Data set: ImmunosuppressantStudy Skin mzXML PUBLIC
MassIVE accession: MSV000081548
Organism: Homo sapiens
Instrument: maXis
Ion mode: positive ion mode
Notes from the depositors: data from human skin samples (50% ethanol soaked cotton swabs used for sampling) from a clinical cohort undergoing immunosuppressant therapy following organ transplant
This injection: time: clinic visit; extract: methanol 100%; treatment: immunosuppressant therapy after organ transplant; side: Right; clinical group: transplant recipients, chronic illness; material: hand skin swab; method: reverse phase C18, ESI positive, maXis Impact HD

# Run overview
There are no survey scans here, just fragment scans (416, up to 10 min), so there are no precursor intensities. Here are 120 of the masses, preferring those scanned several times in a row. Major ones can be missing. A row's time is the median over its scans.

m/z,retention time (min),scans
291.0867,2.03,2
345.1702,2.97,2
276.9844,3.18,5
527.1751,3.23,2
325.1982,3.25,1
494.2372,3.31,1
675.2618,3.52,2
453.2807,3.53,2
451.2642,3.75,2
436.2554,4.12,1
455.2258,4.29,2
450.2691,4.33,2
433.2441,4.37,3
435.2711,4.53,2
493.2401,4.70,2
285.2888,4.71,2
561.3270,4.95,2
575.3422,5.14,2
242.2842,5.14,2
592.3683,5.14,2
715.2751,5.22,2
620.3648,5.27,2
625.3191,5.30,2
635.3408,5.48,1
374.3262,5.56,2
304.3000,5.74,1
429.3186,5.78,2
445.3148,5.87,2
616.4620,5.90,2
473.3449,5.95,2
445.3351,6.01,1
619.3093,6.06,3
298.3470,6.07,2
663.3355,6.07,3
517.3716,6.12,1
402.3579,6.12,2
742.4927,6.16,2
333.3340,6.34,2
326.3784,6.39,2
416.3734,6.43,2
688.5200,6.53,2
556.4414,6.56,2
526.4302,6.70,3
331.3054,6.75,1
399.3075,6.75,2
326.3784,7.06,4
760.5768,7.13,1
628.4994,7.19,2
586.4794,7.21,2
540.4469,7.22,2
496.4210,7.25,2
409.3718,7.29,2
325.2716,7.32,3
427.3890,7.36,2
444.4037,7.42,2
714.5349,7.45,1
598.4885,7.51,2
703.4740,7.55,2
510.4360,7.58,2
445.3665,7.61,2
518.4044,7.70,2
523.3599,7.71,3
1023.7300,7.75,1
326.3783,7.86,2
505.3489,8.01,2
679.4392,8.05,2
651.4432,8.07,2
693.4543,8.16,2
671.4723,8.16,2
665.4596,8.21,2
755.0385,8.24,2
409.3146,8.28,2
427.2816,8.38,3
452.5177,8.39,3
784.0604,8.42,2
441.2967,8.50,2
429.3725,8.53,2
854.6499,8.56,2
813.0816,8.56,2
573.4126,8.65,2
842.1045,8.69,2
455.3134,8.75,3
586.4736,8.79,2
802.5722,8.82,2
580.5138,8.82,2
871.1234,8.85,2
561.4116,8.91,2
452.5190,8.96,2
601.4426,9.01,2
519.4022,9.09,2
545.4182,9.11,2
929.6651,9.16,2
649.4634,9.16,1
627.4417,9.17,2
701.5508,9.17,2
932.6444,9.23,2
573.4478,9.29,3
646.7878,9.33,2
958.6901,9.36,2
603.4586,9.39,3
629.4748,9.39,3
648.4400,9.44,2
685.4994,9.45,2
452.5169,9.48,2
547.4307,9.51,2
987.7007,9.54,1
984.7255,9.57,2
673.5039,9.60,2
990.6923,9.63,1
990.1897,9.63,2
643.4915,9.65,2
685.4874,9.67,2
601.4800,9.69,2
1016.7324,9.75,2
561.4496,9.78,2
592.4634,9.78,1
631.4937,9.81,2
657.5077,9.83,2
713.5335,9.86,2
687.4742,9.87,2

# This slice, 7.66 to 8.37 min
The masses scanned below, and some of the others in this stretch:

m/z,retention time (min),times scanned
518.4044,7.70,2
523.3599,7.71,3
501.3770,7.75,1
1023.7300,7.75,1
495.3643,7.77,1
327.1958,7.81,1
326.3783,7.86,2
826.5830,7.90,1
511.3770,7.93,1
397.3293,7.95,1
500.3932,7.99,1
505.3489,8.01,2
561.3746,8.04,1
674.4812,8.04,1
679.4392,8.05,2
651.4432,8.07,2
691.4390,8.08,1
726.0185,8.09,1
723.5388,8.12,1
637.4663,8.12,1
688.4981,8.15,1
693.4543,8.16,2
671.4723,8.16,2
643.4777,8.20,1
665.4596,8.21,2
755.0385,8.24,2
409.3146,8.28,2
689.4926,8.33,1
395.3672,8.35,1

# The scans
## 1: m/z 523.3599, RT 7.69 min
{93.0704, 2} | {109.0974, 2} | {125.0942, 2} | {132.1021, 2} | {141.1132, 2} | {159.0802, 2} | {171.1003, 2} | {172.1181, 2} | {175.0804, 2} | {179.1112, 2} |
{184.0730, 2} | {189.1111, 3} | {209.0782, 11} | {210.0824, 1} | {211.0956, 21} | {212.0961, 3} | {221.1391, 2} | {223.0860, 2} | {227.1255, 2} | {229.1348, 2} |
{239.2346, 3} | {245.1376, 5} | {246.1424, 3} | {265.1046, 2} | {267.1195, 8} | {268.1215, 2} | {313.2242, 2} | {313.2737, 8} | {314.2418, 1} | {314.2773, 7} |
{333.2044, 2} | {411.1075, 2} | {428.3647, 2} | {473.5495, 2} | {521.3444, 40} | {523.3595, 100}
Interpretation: Composition C28H52NaO7+; not identified further.
Assigned peaks: 125.0942 C6H14NaO+; 189.1111 C9H17O4+; 209.0782 C9H14NaO4+; 211.0956 C11H15O4+; 227.1255 C10H20NaO4+; 265.1046 C12H18NaO5+; 267.1195 C12H20NaO5+; 313.2737 C19H37O3+; 333.2044 C18H30NaO4+; 523.3595 C28H52NaO7+ precursor

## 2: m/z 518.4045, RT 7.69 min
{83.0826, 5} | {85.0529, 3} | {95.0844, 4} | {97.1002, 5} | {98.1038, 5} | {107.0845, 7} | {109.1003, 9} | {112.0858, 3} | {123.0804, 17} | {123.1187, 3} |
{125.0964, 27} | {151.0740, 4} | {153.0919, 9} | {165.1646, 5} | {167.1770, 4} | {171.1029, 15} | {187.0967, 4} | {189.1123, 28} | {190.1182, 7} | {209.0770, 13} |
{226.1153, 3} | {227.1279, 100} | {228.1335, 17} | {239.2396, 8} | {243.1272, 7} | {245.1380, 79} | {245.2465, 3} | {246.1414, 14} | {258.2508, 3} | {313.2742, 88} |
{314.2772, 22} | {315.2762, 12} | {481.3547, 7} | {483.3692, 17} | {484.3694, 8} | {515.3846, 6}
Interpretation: Tentative composition C28H56NO7+.
Assigned peaks: 97.1002 C7H13+; 109.1003 C8H13+; 123.0804 C8H11O+; 125.0964 C8H13O+; 153.0919 C9H13O2+; 165.1646 C12H21+; 189.1123 C9H17O4+; 227.1279 C12H19O4+; 245.1380 C12H21O5+; 313.2742 C19H37O3+; 483.3692 C28H51O6+

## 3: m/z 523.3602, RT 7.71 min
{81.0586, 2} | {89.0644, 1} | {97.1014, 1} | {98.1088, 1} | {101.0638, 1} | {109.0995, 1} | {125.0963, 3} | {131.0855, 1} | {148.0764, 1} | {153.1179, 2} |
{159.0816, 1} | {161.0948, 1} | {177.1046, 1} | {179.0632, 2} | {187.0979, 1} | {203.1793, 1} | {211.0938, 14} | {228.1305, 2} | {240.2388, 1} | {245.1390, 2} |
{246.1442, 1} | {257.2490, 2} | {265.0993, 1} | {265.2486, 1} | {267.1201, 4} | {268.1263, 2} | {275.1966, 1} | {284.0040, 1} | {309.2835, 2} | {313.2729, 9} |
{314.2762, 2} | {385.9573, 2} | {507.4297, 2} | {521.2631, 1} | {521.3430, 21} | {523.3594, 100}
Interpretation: Composition C28H52NaO7+; not identified further. This scan alone may not settle the call.
Assigned peaks: 97.1014 C7H13+; 125.0963 C8H13O+; 131.0855 C10H11+; 161.0948 C9H14NaO+; 203.1793 C15H23+; 211.0938 C9H16NaO4+; 245.1390 C12H21O5+; 257.2490 C16H33O2+; 265.2486 C16H34NaO+; 267.1201 C12H20NaO5+; 275.1966 C16H28NaO2+; 313.2729 C19H37O3+; 523.3594 C28H52NaO7+ precursor

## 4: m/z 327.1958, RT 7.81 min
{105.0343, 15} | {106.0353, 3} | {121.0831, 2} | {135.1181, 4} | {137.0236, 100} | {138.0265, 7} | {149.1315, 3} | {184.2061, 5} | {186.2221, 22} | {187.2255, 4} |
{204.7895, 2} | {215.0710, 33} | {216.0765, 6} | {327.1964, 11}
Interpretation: Candidate ion formulas, none certain: C21H27O3+ 0.77. Under C21H27O3+: fragments: 215.0710 C13H11O3+, 137.0236 C7H5O3+, 105.0343 C7H5O+. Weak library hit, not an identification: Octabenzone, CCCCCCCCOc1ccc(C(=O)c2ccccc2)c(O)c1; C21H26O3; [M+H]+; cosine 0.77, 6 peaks.

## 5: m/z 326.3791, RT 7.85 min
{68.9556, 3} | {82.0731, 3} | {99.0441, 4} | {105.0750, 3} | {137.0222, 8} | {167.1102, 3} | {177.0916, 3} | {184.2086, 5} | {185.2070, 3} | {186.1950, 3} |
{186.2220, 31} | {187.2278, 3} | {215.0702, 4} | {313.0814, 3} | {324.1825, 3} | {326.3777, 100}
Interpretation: Didecyl-dimethylammonium, CCCCCCCCCC[N+](C)(C)CCCCCCCCCC or a close isomer (C22H48N, [M]+).

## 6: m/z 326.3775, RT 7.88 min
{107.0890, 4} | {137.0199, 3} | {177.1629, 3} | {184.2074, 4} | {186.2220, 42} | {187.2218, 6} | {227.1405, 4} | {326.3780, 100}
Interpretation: Tentatively Didecyl-dimethylammonium, CCCCCCCCCC[N+](C)(C)CCCCCCCCCC or a related isomer (C22H48N, [M]+). This scan alone may not settle the call.
Assigned peaks: 186.2220 C12H28N+; 326.3780 C22H48N+ precursor

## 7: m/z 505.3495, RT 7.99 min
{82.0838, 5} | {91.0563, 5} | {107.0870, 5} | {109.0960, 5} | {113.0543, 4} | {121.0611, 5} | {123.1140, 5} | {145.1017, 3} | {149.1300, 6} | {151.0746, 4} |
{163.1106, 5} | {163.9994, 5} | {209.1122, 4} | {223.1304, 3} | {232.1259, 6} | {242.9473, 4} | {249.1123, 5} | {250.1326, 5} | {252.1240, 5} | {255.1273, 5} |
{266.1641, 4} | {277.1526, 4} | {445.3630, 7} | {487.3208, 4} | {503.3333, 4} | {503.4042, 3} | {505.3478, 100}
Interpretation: Tentative composition C28H50NaO6+.

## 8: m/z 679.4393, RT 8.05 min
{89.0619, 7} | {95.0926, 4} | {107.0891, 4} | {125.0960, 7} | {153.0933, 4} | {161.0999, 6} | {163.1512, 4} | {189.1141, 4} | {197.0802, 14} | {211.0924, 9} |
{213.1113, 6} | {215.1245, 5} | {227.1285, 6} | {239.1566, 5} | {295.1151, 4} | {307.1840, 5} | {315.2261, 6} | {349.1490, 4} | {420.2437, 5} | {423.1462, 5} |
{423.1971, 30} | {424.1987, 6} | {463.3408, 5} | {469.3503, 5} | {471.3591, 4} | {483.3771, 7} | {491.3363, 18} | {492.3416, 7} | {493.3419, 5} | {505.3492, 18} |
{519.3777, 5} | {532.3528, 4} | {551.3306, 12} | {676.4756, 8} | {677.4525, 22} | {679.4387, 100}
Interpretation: Tentative composition C36H64NaO10+.

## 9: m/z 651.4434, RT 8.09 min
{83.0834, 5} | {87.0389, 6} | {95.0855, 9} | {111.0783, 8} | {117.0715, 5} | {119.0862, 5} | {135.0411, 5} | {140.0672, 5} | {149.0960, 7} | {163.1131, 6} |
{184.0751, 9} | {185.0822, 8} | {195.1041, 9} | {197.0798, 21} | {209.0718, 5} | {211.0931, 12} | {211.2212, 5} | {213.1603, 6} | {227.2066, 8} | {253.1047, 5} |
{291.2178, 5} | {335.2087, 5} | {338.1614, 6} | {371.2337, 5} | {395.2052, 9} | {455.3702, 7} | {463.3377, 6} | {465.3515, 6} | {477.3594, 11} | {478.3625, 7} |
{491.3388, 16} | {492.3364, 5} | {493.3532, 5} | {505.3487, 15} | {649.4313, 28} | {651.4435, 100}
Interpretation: By mass alone: 119.0862 C9H11+, 95.0855 C7H11+.

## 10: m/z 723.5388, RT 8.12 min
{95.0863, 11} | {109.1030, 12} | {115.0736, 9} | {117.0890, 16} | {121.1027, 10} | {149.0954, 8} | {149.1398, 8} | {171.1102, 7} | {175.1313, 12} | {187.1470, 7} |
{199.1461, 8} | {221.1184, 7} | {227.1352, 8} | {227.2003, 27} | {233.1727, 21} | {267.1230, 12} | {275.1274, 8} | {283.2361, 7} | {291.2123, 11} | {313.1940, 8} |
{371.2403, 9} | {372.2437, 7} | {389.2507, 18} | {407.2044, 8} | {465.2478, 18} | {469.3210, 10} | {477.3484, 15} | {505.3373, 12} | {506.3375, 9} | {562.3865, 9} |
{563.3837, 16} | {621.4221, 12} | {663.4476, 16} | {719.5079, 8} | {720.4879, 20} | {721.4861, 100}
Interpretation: By mass alone: 149.1398 C5H17N4O+, 95.0863 C7H11+.

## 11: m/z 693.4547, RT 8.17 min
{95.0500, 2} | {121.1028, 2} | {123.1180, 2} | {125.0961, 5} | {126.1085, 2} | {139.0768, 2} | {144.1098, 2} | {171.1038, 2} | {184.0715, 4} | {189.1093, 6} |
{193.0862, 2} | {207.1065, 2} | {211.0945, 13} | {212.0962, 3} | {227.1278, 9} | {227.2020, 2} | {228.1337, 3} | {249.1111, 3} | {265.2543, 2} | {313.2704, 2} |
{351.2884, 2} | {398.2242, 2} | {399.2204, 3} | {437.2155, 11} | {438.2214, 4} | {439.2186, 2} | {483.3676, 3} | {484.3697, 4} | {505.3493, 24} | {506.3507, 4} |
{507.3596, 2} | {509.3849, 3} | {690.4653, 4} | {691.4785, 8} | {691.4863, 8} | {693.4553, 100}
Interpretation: Tentative composition C37H66NaO10+.
Assigned peaks: 95.0500 C6H7O+; 125.0961 C8H13O+; 193.0862 C11H13O3+; 211.0945 C9H16NaO4+; 227.1278 C12H19O4+; 227.2020 C14H27O2+; 265.2543 C18H33O+; 399.2204 C17H35O10+; 437.2155 C21H34NaO8+; 509.3849 C30H53O6+; 693.4553 C37H66NaO10+ precursor

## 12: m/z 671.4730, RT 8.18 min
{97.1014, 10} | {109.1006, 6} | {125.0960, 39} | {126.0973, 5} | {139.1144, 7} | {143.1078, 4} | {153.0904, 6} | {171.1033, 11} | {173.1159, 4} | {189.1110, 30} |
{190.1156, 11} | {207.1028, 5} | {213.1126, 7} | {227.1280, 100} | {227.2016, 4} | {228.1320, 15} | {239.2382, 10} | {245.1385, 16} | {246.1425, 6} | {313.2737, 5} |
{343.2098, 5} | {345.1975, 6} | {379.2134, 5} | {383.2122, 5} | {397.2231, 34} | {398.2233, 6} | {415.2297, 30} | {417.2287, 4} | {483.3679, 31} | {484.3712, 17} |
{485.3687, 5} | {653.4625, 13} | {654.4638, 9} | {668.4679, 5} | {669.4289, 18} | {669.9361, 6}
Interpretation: Tentative composition C37H67O10+.
Assigned peaks: 97.1014 C7H13+; 109.1006 C8H13+; 125.0960 C8H13O+; 153.0904 C9H13O2+; 189.1110 C9H17O4+; 207.1028 C12H15O3+; 213.1126 C11H17O4+; 227.1280 C12H19O4+; 227.2016 C14H27O2+; 239.2382 C16H31O+; 245.1385 C12H21O5+; 313.2737 C19H37O3+; 343.2098 C18H31O6+; 397.2231 C21H33O7+; 483.3679 C28H51O6+; 653.4625 C37H65O9+

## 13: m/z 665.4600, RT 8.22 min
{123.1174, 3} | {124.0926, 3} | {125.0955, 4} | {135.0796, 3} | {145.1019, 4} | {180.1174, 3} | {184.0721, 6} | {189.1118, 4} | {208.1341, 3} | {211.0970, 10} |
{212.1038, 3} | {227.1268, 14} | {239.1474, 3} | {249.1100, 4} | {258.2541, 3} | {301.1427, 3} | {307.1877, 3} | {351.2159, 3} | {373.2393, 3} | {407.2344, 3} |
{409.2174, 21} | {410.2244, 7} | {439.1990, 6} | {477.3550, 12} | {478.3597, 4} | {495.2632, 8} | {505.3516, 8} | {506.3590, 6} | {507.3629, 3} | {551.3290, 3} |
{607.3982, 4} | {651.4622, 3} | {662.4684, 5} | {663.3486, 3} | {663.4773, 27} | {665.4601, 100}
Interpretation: Composition C36H66NaO9+; not identified further.
Assigned peaks: 123.1174 C9H15+; 125.0955 C8H13O+; 135.0796 C9H11O+; 145.1019 C11H13+; 189.1118 C9H17O4+; 211.0970 C11H15O4+; 212.1038 C11H16O4+•; 249.1100 C12H18NaO4+; 307.1877 C16H28NaO4+; 409.2174 C20H34NaO7+; 505.3516 C28H50NaO6+; 507.3629 C28H52NaO6+; 665.4601 C36H66NaO9+ precursor

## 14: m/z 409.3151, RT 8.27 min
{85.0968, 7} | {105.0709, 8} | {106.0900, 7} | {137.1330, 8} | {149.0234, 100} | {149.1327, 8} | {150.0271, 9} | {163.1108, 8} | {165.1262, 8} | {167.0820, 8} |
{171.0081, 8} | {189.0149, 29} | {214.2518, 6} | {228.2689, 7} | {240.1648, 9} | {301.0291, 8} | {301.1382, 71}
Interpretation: By mass alone: 149.1327 C11H17+, 137.1330 C10H17+, 105.0709 C8H9+.

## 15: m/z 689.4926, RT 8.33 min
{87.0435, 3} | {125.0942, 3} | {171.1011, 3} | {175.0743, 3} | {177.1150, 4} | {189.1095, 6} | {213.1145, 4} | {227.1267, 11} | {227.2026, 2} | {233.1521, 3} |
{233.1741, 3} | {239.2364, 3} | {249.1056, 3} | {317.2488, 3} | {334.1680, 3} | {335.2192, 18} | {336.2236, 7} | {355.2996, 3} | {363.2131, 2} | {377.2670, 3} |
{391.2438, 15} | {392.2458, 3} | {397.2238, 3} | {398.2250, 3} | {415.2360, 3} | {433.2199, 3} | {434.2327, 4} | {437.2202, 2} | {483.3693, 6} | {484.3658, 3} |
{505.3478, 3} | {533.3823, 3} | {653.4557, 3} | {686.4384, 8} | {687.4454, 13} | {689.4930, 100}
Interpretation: By mass alone: 87.0435 C4H7O2+.

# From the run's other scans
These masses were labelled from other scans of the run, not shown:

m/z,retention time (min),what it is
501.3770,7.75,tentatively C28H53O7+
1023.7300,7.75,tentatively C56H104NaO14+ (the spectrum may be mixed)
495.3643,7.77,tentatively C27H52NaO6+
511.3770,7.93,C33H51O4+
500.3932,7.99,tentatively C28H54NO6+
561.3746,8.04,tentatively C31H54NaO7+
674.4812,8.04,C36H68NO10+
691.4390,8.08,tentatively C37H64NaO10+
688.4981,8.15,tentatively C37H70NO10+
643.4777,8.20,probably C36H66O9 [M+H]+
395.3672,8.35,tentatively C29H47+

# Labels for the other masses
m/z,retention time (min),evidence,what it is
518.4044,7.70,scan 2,tentatively C28H56NO7+
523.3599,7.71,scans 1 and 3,C28H52NaO7+
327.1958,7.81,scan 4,unassigned
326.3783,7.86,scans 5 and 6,"likely Didecyl-dimethylammonium or an isomer, C22H48N [M]+, usually a lab contaminant"
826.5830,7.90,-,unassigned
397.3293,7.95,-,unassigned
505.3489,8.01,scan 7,tentatively C28H50NaO6+
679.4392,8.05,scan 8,tentatively C36H64NaO10+
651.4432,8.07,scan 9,unassigned
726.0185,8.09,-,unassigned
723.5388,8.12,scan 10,unassigned
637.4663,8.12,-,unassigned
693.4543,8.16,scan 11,tentatively C37H66NaO10+
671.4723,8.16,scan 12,tentatively C37H67O10+
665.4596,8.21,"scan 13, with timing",probably [M+Na]+ of the molecule that gives 643.4777 (C36H66O9)
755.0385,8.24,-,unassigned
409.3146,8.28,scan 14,unassigned
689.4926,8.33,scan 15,unassigned

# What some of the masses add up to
- At 8.20 min, 2 masses probably come from one molecule, C36H66O9: 643.4777 [M+H]+ and 665.4596 [M+Na]+.